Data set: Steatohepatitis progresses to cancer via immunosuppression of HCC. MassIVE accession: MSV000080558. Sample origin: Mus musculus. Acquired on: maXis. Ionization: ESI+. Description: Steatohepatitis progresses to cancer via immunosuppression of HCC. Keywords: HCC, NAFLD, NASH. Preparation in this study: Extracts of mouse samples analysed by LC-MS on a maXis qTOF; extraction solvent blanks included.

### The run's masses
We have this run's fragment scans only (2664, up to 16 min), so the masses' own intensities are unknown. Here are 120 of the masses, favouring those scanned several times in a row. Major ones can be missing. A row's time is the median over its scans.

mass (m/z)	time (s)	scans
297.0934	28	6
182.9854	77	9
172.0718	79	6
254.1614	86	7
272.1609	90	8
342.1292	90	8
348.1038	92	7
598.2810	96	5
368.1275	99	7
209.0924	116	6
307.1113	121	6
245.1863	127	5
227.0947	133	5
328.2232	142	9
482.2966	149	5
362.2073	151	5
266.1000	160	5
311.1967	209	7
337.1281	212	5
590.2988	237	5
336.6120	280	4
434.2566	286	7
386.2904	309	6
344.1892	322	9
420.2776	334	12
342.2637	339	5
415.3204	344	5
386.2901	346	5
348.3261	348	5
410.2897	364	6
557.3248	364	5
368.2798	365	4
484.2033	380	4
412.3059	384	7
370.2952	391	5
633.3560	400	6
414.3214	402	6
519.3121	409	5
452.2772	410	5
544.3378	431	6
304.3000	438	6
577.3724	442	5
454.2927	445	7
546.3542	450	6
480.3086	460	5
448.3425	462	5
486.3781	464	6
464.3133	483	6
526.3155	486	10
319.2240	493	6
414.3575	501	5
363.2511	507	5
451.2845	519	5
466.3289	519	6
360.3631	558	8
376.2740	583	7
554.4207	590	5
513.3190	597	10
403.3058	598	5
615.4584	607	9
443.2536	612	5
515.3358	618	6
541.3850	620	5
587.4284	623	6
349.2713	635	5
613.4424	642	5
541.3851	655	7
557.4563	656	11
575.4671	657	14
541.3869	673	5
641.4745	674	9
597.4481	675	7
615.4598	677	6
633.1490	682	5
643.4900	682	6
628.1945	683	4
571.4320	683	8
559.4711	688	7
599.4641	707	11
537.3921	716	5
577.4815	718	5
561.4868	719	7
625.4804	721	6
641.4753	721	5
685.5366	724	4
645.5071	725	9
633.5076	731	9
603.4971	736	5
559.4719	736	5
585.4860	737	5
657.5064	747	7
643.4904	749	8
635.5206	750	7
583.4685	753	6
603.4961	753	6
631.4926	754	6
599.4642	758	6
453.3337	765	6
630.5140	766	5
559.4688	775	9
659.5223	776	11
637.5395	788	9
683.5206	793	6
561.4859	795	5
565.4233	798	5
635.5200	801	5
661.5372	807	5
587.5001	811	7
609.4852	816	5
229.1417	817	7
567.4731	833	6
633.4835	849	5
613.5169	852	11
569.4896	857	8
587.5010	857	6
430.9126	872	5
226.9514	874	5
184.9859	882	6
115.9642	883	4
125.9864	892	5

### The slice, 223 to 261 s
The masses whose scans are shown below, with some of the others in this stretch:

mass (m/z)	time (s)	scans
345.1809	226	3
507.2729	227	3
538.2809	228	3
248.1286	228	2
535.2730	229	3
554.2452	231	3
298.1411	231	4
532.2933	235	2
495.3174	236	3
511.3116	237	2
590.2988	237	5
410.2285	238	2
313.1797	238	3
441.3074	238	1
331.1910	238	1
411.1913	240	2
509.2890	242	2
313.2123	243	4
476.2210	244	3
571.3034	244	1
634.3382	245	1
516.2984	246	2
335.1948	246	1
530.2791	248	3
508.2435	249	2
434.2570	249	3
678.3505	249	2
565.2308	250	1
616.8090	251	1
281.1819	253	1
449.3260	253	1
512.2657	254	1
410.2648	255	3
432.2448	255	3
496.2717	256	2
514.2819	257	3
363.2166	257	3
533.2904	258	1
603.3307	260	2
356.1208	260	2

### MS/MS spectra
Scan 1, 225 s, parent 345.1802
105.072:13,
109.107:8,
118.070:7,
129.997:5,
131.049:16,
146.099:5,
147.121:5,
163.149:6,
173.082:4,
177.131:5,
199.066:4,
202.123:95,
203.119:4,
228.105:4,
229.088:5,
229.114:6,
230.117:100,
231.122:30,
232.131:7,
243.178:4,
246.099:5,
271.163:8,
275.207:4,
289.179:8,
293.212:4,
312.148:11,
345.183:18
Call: Tentative composition C19H25N2O4+.
Fragment ions: 131.049 C9H7O+; 163.149 C12H19+; 173.082 C8H13O4+; 202.123 C13H16NO+; 203.119 C12H15N2O+; 230.117 C14H16NO2+; 232.131 C14H18NO2+; 289.179 C18H25O3+; 345.183 C19H25N2O4+ (precursor)
Candidates for C19H24N2O4 [M+H]+, with the chance of each: CC(C)C(NC(=O)C=Cc1ccccc1)C(=O)N1CCCC1C(=O)O: 16%; O=C(O)C1CCCN1C(=O)C1CCCN1C(=O)CCc1ccccc1 (in silico): 7%; other: 77%

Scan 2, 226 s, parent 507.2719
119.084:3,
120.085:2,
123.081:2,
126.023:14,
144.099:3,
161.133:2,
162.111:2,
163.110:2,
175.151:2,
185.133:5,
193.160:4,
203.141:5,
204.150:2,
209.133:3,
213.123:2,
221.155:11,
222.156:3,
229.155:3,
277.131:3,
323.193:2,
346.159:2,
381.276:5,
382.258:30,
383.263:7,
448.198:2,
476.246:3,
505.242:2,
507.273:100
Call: Tentative composition C23H43N2O8S+.
Fragment ions: 119.084 C9H11+; 120.085 C5H14NS+; 123.081 C8H11O+; 126.023 C2H8NO3S+; 161.133 C12H17+; 162.111 C7H16NO3+; 163.110 C11H15O+; 175.151 C10H23S+; 185.133 C14H17+; 193.160 C13H21O+; 203.141 C14H19O+; 213.123 C10H17N2O3+; 229.155 C11H21N2O3+; 277.131 C18H17N2O+; 448.198 C20H34NO8S+; 507.273 C23H43N2O8S+ (precursor)
Candidates for C23H42N2O8S [M+H]+, with the chance of each: C[N+](C)(C)CC(CC(=O)[O-])OC(=O)CCCCCCCC=CCCCC(=O)NCCS(=O)(=O)O (in silico): 19%; other: 81%

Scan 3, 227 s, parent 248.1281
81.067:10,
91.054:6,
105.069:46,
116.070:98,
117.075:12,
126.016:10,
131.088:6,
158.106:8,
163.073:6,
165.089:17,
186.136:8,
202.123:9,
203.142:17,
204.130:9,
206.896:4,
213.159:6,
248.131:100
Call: Candidate ion formulas, none certain: C14H18NO3+ 0.89. The first would be C14H17NO3 as [M+H]+. If C14H18NO3+: assigned ions: 202.123 C13H16NO+, 165.089 C10H13O2+, 116.070 C5H10NO2+, 105.069 C8H9+, 91.054 C7H7+. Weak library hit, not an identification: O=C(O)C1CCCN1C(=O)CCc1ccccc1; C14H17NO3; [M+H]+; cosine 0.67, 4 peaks.

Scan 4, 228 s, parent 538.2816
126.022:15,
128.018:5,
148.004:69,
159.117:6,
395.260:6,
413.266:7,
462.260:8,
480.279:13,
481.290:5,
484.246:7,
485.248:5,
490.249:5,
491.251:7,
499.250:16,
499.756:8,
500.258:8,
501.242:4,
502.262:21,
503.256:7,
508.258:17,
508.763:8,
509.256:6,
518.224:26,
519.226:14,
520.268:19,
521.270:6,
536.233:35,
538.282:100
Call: Ion C26H45NNaO7S+, likely [M+Na]+ of C26H45NO7S; structure open. Likely class: Steroids and steroid derivatives.
Fragment ions: 126.022 C2H8NO3S+; 159.117 C12H15+; 509.256 C25H42NaO7S+; 520.268 C26H43NNaO6S+; 538.282 C26H45NNaO7S+ (precursor)
Candidates for C26H45NO7S [M+Na]+, with the chance of each: taurohyocholic acid, CC(CCC(=O)NCCS(=O)(=O)O)C1CCC2C3C(O)C(O)C4CC(O)CCC4(C)C3CCC12C: 8%; CC(CCC(=O)NCCS(=O)(=O)O)C1CCC2C3(O)CCC4CC(O)CCC4(C)C3CC(O)C12C: 4%; other: 88%

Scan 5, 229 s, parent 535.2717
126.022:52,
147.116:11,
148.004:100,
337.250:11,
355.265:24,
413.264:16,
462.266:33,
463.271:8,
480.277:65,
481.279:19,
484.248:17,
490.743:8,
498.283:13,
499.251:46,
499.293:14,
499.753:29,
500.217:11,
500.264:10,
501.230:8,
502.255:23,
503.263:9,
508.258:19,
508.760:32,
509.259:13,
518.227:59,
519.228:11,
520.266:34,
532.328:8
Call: Losses from the precursor: HCN to 508.258, HCl to 499.293, 2 H2O to 499.251. Formula: undetermined. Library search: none.

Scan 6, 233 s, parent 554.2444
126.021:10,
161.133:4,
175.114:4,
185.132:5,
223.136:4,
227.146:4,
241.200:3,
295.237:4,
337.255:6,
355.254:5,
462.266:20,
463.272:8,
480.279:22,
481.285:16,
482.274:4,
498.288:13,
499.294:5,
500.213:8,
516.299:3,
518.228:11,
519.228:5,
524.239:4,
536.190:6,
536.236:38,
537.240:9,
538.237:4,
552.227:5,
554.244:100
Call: Losses from the precursor: H2O to 536.236, 3 H2O to 500.213. By mass alone: 161.133 C12H17+. Formula: undetermined. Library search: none.

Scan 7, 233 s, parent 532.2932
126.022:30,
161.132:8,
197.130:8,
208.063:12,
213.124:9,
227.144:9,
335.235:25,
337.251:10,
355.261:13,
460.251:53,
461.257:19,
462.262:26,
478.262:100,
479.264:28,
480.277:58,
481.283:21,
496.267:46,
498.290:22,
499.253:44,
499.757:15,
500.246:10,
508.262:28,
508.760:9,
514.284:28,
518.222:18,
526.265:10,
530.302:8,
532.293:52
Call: Ion C26H46NO8S+, likely [M+H]+ of C26H45NO8S; structure open.
Fragment ions: 126.022 C2H8NO3S+; 161.132 C12H17+; 208.063 C7H14NO4S+; 227.144 C16H19O+; 335.235 C24H31O+; 337.251 C24H33O+; 355.261 C24H35O2+; 460.251 C26H38NO4S+; 461.257 C23H41O7S+; 478.262 C26H40NO5S+; 496.267 C26H42NO6S+; 514.284 C26H44NO7S+; 532.293 C26H46NO8S+ (precursor)

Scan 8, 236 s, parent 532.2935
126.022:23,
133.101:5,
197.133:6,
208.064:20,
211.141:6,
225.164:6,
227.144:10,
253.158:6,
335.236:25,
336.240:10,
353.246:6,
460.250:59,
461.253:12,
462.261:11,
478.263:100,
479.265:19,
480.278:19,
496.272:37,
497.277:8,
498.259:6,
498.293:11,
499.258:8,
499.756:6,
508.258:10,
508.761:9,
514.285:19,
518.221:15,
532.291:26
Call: Ion C26H46NO8S+, likely [M+H]+ of C26H45NO8S; structure open.
Fragment ions: 126.022 C2H8NO3S+; 133.101 C10H13+; 197.133 C15H17+; 208.064 C7H14NO4S+; 225.164 C17H21+; 253.158 C18H21O+; 335.236 C24H31O+; 353.246 C24H33O2+; 460.250 C26H38NO4S+; 478.263 C26H40NO5S+; 496.272 C26H42NO6S+; 514.285 C26H44NO7S+; 532.291 C26H46NO8S+ (precursor)

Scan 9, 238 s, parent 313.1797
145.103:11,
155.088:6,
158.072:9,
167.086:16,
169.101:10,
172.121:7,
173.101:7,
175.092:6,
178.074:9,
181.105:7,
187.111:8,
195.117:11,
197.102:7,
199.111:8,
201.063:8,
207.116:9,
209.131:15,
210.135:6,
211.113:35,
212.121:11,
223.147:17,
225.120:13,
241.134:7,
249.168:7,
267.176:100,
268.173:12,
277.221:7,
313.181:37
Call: Ion formula C20H25O3+; adduct and structure open.
Fragment ions: 145.103 C11H13+; 167.086 C13H11+; 169.101 C13H13+; 187.111 C13H15O+; 195.117 C15H15+; 199.111 C14H15O+; 207.116 C16H15+; 209.131 C16H17+; 211.113 C15H15O+; 223.147 C17H19+; 267.176 C19H23O+; 313.181 C20H25O3+ (precursor)

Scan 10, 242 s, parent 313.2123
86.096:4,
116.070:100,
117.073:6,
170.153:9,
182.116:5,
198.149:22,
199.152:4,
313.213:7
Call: Ion C16H29N2O4+, likely [M+H]+ of C16H28N2O4; structure open.
Fragment ions: 86.096 C5H12N+; 116.070 C5H10NO2+; 170.153 C10H20NO+; 182.116 C10H16NO2+; 198.149 C11H20NO2+; 313.213 C16H29N2O4+ (precursor)

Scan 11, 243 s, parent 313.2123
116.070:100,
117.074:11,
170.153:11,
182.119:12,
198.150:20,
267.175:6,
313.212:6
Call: Ion C16H29N2O4+, likely [M+H]+ of C16H28N2O4; structure open.
Fragment ions: 116.070 C5H10NO2+; 170.153 C10H20NO+; 182.119 C10H16NO2+; 198.150 C11H20NO2+; 313.212 C16H29N2O4+ (precursor)

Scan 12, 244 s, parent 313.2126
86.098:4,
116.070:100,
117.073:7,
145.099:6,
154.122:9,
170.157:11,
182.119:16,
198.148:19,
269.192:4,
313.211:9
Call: Ion C16H29N2O4+, likely [M+H]+ of C16H28N2O4; structure open.
Fragment ions: 86.098 C5H12N+; 116.070 C5H10NO2+; 145.099 C11H13+; 154.122 C9H16NO+; 182.119 C10H16NO2+; 198.148 C11H20NO2+; 313.211 C16H29N2O4+ (precursor)

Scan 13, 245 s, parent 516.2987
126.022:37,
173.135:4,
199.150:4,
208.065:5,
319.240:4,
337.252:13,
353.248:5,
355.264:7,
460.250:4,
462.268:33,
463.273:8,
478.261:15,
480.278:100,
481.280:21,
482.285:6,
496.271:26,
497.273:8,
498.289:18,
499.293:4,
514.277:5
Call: [M+H]+ of C26H45NO7S. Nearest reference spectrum taurohyocholic acid, C1CC2C3C(O)C(O)C4CC(O)CCC4(C)C3CCC2(C)C1C(C)CCC(=O)NCCS(=O)(=O)O; the fit is partial, so an isomer is as likely.
Fragment ions: 126.022 C2H8NO3S+; 319.240 C24H31+; 462.268 C26H40NO4S+; 480.278 C26H42NO5S+; 498.289 C26H44NO6S+

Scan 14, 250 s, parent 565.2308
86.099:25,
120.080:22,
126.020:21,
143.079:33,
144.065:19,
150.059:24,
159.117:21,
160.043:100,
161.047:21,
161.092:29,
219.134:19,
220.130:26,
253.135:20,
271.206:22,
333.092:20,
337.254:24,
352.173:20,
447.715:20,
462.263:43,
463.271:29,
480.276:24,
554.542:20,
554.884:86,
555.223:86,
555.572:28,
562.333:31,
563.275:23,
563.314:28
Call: By mass alone: 159.117 C12H15+. Formula: undetermined. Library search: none.

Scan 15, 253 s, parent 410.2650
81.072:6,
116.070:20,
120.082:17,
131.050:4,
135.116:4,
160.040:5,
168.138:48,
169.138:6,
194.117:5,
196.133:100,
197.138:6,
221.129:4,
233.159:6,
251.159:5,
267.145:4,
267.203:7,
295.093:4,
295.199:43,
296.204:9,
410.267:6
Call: Ion C21H36N3O5+, likely [M+H]+ of C21H35N3O5; structure open.
Fragment ions: 116.070 C5H10NO2+; 120.082 C8H10N+; 131.050 C9H7O+; 135.116 C10H15+; 160.040 C9H6NO2+; 168.138 C10H18NO+; 194.117 C11H16NO2+; 196.133 C11H18NO2+; 221.129 C12H17N2O2+; 251.159 C10H23N2O5+; 295.199 C16H27N2O3+; 410.267 C21H36N3O5+ (precursor)

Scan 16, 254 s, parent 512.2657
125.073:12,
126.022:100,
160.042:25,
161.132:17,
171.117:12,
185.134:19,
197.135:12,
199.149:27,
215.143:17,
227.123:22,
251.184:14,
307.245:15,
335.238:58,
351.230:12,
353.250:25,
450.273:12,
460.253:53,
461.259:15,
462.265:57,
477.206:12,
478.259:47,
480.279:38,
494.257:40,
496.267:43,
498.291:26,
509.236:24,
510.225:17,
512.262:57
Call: Tentative composition C26H42NO7S+. A better scan would help confirm this.
Fragment ions: 126.022 C2H8NO3S+; 160.042 C6H10NO2S+; 161.132 C12H17+; 171.117 C13H15+; 197.135 C12H21S+; 215.143 C15H19O+; 351.230 C24H31O2+; 494.257 C26H40NO6S+; 512.262 C26H42NO7S+ (precursor)

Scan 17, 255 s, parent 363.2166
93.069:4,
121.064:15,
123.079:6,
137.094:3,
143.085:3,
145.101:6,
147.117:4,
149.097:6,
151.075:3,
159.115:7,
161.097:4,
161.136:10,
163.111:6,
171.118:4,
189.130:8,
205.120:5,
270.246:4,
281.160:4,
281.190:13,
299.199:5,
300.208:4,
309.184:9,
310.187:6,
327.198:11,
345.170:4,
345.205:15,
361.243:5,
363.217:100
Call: Tentative composition C21H31O5+.
Fragment ions: 93.069 C7H9+; 121.064 C8H9O+; 123.079 C8H11O+; 137.094 C9H13O+; 143.085 C11H11+; 145.101 C11H13+; 147.117 C11H15+; 149.097 C10H13O+; 151.075 C9H11O2+; 159.115 C12H15+; 161.097 C11H13O+; 163.111 C11H15O+; 171.118 C13H15+; 205.120 C13H17O2+; 281.190 C20H25O+; 299.199 C20H27O2+; 309.184 C21H25O2+; 327.198 C21H27O3+; 345.205 C21H29O4+; 363.217 C21H31O5+ (precursor)
Candidates for C21H30O5 [M+H]+, with the chance of each: CC12CCC(=O)C=C1CCC1C2C(O)CC2(C=O)C(C(O)CO)CCC12: 6%; CC12CCC(=O)C=C1CCC1C2C(O)CC2(C)C(C(O)C(=O)O)CCC12: 5%; Hydrocortisone, CC12CCC(=O)C=C1CCC1C2C(O)CC2(C)C1CCC2(O)C(=O)CO: 4%; CC1CC2C3CCC4=CC(=O)CCC4(C)C3C(O)CC2(C)C1(O)C(=O)O: 3%; other: 82%

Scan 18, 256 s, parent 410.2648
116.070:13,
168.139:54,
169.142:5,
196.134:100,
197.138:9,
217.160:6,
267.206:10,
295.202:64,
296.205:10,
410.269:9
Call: Ion C21H36N3O5+, likely [M+H]+ of C21H35N3O5; structure open.
Fragment ions: 116.070 C5H10NO2+; 168.139 C10H18NO+; 196.134 C11H18NO2+; 217.160 C15H21O+; 267.206 C15H27N2O2+; 295.202 C16H27N2O3+; 410.269 C21H36N3O5+ (precursor)

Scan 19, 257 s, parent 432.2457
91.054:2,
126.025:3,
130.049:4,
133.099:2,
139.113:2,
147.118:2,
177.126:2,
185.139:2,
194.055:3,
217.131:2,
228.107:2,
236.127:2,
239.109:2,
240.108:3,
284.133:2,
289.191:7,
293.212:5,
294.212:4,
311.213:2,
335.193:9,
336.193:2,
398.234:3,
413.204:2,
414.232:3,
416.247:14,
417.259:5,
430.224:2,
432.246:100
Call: Appears at about the same time as scan 15, and the two masses fit one molecule, C21H35N3O5, as [M+H]+ there and [M+Na]+ here. That would make the ion C21H35N3NaO5+.
Fragment ions: 91.054 C7H7+; 147.118 C11H15+; 293.212 C18H29O3+; 294.212 C14H29N3NaO2+; 311.213 C20H27N2O+; 414.232 C21H33N3NaO4+; 432.246 C21H35N3NaO5+ (precursor)

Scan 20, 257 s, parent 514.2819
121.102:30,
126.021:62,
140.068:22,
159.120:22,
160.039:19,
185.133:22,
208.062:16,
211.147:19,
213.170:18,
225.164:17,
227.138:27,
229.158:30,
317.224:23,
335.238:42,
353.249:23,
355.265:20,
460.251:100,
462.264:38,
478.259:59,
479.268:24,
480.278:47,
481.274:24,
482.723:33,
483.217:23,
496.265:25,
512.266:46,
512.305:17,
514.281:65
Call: Ion C26H44NO7S+, likely [M+H]+ of C26H43NO7S; structure open.
Fragment ions: 121.102 C9H13+; 126.021 C2H8NO3S+; 159.120 C9H19S+; 160.039 C9H6NO2+; 185.133 C14H17+; 211.147 C16H19+; 225.164 C17H21+; 229.158 C16H21O+; 317.224 C24H29+; 460.251 C26H38NO4S+; 478.259 C26H40NO5S+; 514.281 C26H44NO7S+ (precursor)

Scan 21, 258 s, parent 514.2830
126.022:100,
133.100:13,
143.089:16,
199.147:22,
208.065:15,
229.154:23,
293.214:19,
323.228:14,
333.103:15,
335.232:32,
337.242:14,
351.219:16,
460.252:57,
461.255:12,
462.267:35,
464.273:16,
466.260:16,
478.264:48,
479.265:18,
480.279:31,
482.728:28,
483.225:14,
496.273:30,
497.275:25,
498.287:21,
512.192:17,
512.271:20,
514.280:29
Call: Tentative composition C26H44NO7S+.
Fragment ions: 126.022 C2H8NO3S+; 133.100 C10H13+; 143.089 C8H15S+; 199.147 C15H19+; 208.065 C7H14NO4S+; 333.103 C14H21O7S+; 337.242 C17H37O4S+; 460.252 C26H38NO4S+; 466.260 C25H40NO5S+; 478.264 C26H40NO5S+; 496.273 C26H42NO6S+; 514.280 C26H44NO7S+ (precursor)

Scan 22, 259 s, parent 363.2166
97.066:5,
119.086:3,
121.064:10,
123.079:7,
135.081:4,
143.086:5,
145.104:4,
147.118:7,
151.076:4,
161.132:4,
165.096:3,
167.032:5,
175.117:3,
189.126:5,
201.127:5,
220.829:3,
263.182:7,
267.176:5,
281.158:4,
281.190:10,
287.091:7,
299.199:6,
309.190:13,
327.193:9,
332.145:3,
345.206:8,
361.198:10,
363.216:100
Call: Ion formula C21H31O5+; adduct and structure open.
Fragment ions: 97.066 C6H9O+; 119.086 C9H11+; 121.064 C8H9O+; 123.079 C8H11O+; 135.081 C9H11O+; 143.086 C11H11+; 147.118 C11H15+; 151.076 C9H11O2+; 161.132 C12H17+; 167.032 C8H7O4+; 189.126 C13H17O+; 201.127 C14H17O+; 263.182 C20H23+; 267.176 C19H23O+; 281.190 C20H25O+; 299.199 C20H27O2+; 327.193 C21H27O3+; 345.206 C21H29O4+; 363.216 C21H31O5+ (precursor)

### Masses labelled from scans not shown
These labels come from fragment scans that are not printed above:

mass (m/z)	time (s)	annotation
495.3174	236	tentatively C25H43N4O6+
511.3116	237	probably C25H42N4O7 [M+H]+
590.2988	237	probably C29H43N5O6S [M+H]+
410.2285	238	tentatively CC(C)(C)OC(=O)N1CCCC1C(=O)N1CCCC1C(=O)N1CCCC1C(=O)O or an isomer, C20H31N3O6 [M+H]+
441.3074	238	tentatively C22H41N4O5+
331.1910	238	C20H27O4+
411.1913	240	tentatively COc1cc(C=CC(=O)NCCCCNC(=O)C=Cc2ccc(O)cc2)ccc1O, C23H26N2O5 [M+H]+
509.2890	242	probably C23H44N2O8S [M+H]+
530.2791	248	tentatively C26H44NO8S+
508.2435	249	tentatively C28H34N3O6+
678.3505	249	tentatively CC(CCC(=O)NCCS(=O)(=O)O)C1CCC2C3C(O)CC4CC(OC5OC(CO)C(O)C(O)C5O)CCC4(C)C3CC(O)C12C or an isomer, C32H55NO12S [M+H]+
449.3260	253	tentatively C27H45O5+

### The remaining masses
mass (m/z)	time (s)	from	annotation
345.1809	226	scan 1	tentatively C19H25N2O4+
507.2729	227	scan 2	tentatively C23H43N2O8S+
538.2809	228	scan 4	probably C26H45NO7S [M+Na]+
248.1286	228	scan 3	no label
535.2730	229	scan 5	no label
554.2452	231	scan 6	no label
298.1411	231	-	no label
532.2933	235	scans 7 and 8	probably C26H45NO8S [M+H]+
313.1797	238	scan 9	C20H25O3+
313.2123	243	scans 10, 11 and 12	probably C16H28N2O4 [M+H]+
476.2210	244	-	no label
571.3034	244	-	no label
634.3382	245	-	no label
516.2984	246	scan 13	tentatively taurohyocholic acid or an isomer, C26H45NO7S [M+H]+
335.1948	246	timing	probably [M+Na]+ of the molecule that gives 313.2123 (C16H28N2O4)
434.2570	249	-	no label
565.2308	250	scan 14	no label
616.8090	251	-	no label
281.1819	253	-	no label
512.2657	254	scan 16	tentatively C26H42NO7S+
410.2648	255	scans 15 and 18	probably C21H35N3O5 [M+H]+
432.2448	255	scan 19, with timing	probably [M+Na]+ of the molecule that gives 410.2648 (C21H35N3O5)
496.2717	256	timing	probably [M+H-H2O]+ of the molecule that gives 514.2819 (C26H43NO7S)
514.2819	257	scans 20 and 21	probably C26H43NO7S [M+H]+
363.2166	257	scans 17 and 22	tentatively C21H31O5+
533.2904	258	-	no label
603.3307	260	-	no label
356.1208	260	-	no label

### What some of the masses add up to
- At 243 s, 2 masses probably come from one molecule, C16H28N2O4: 313.2123 [M+H]+ and 335.1948 [M+Na]+.
- At 255 s, 2 masses probably come from one molecule, C21H35N3O5: 410.2648 [M+H]+ and 432.2448 [M+Na]+.
- At 257 s, 2 masses probably come from one molecule, C26H43NO7S: 514.2819 [M+H]+ and 496.2717 [M+H-H2O]+.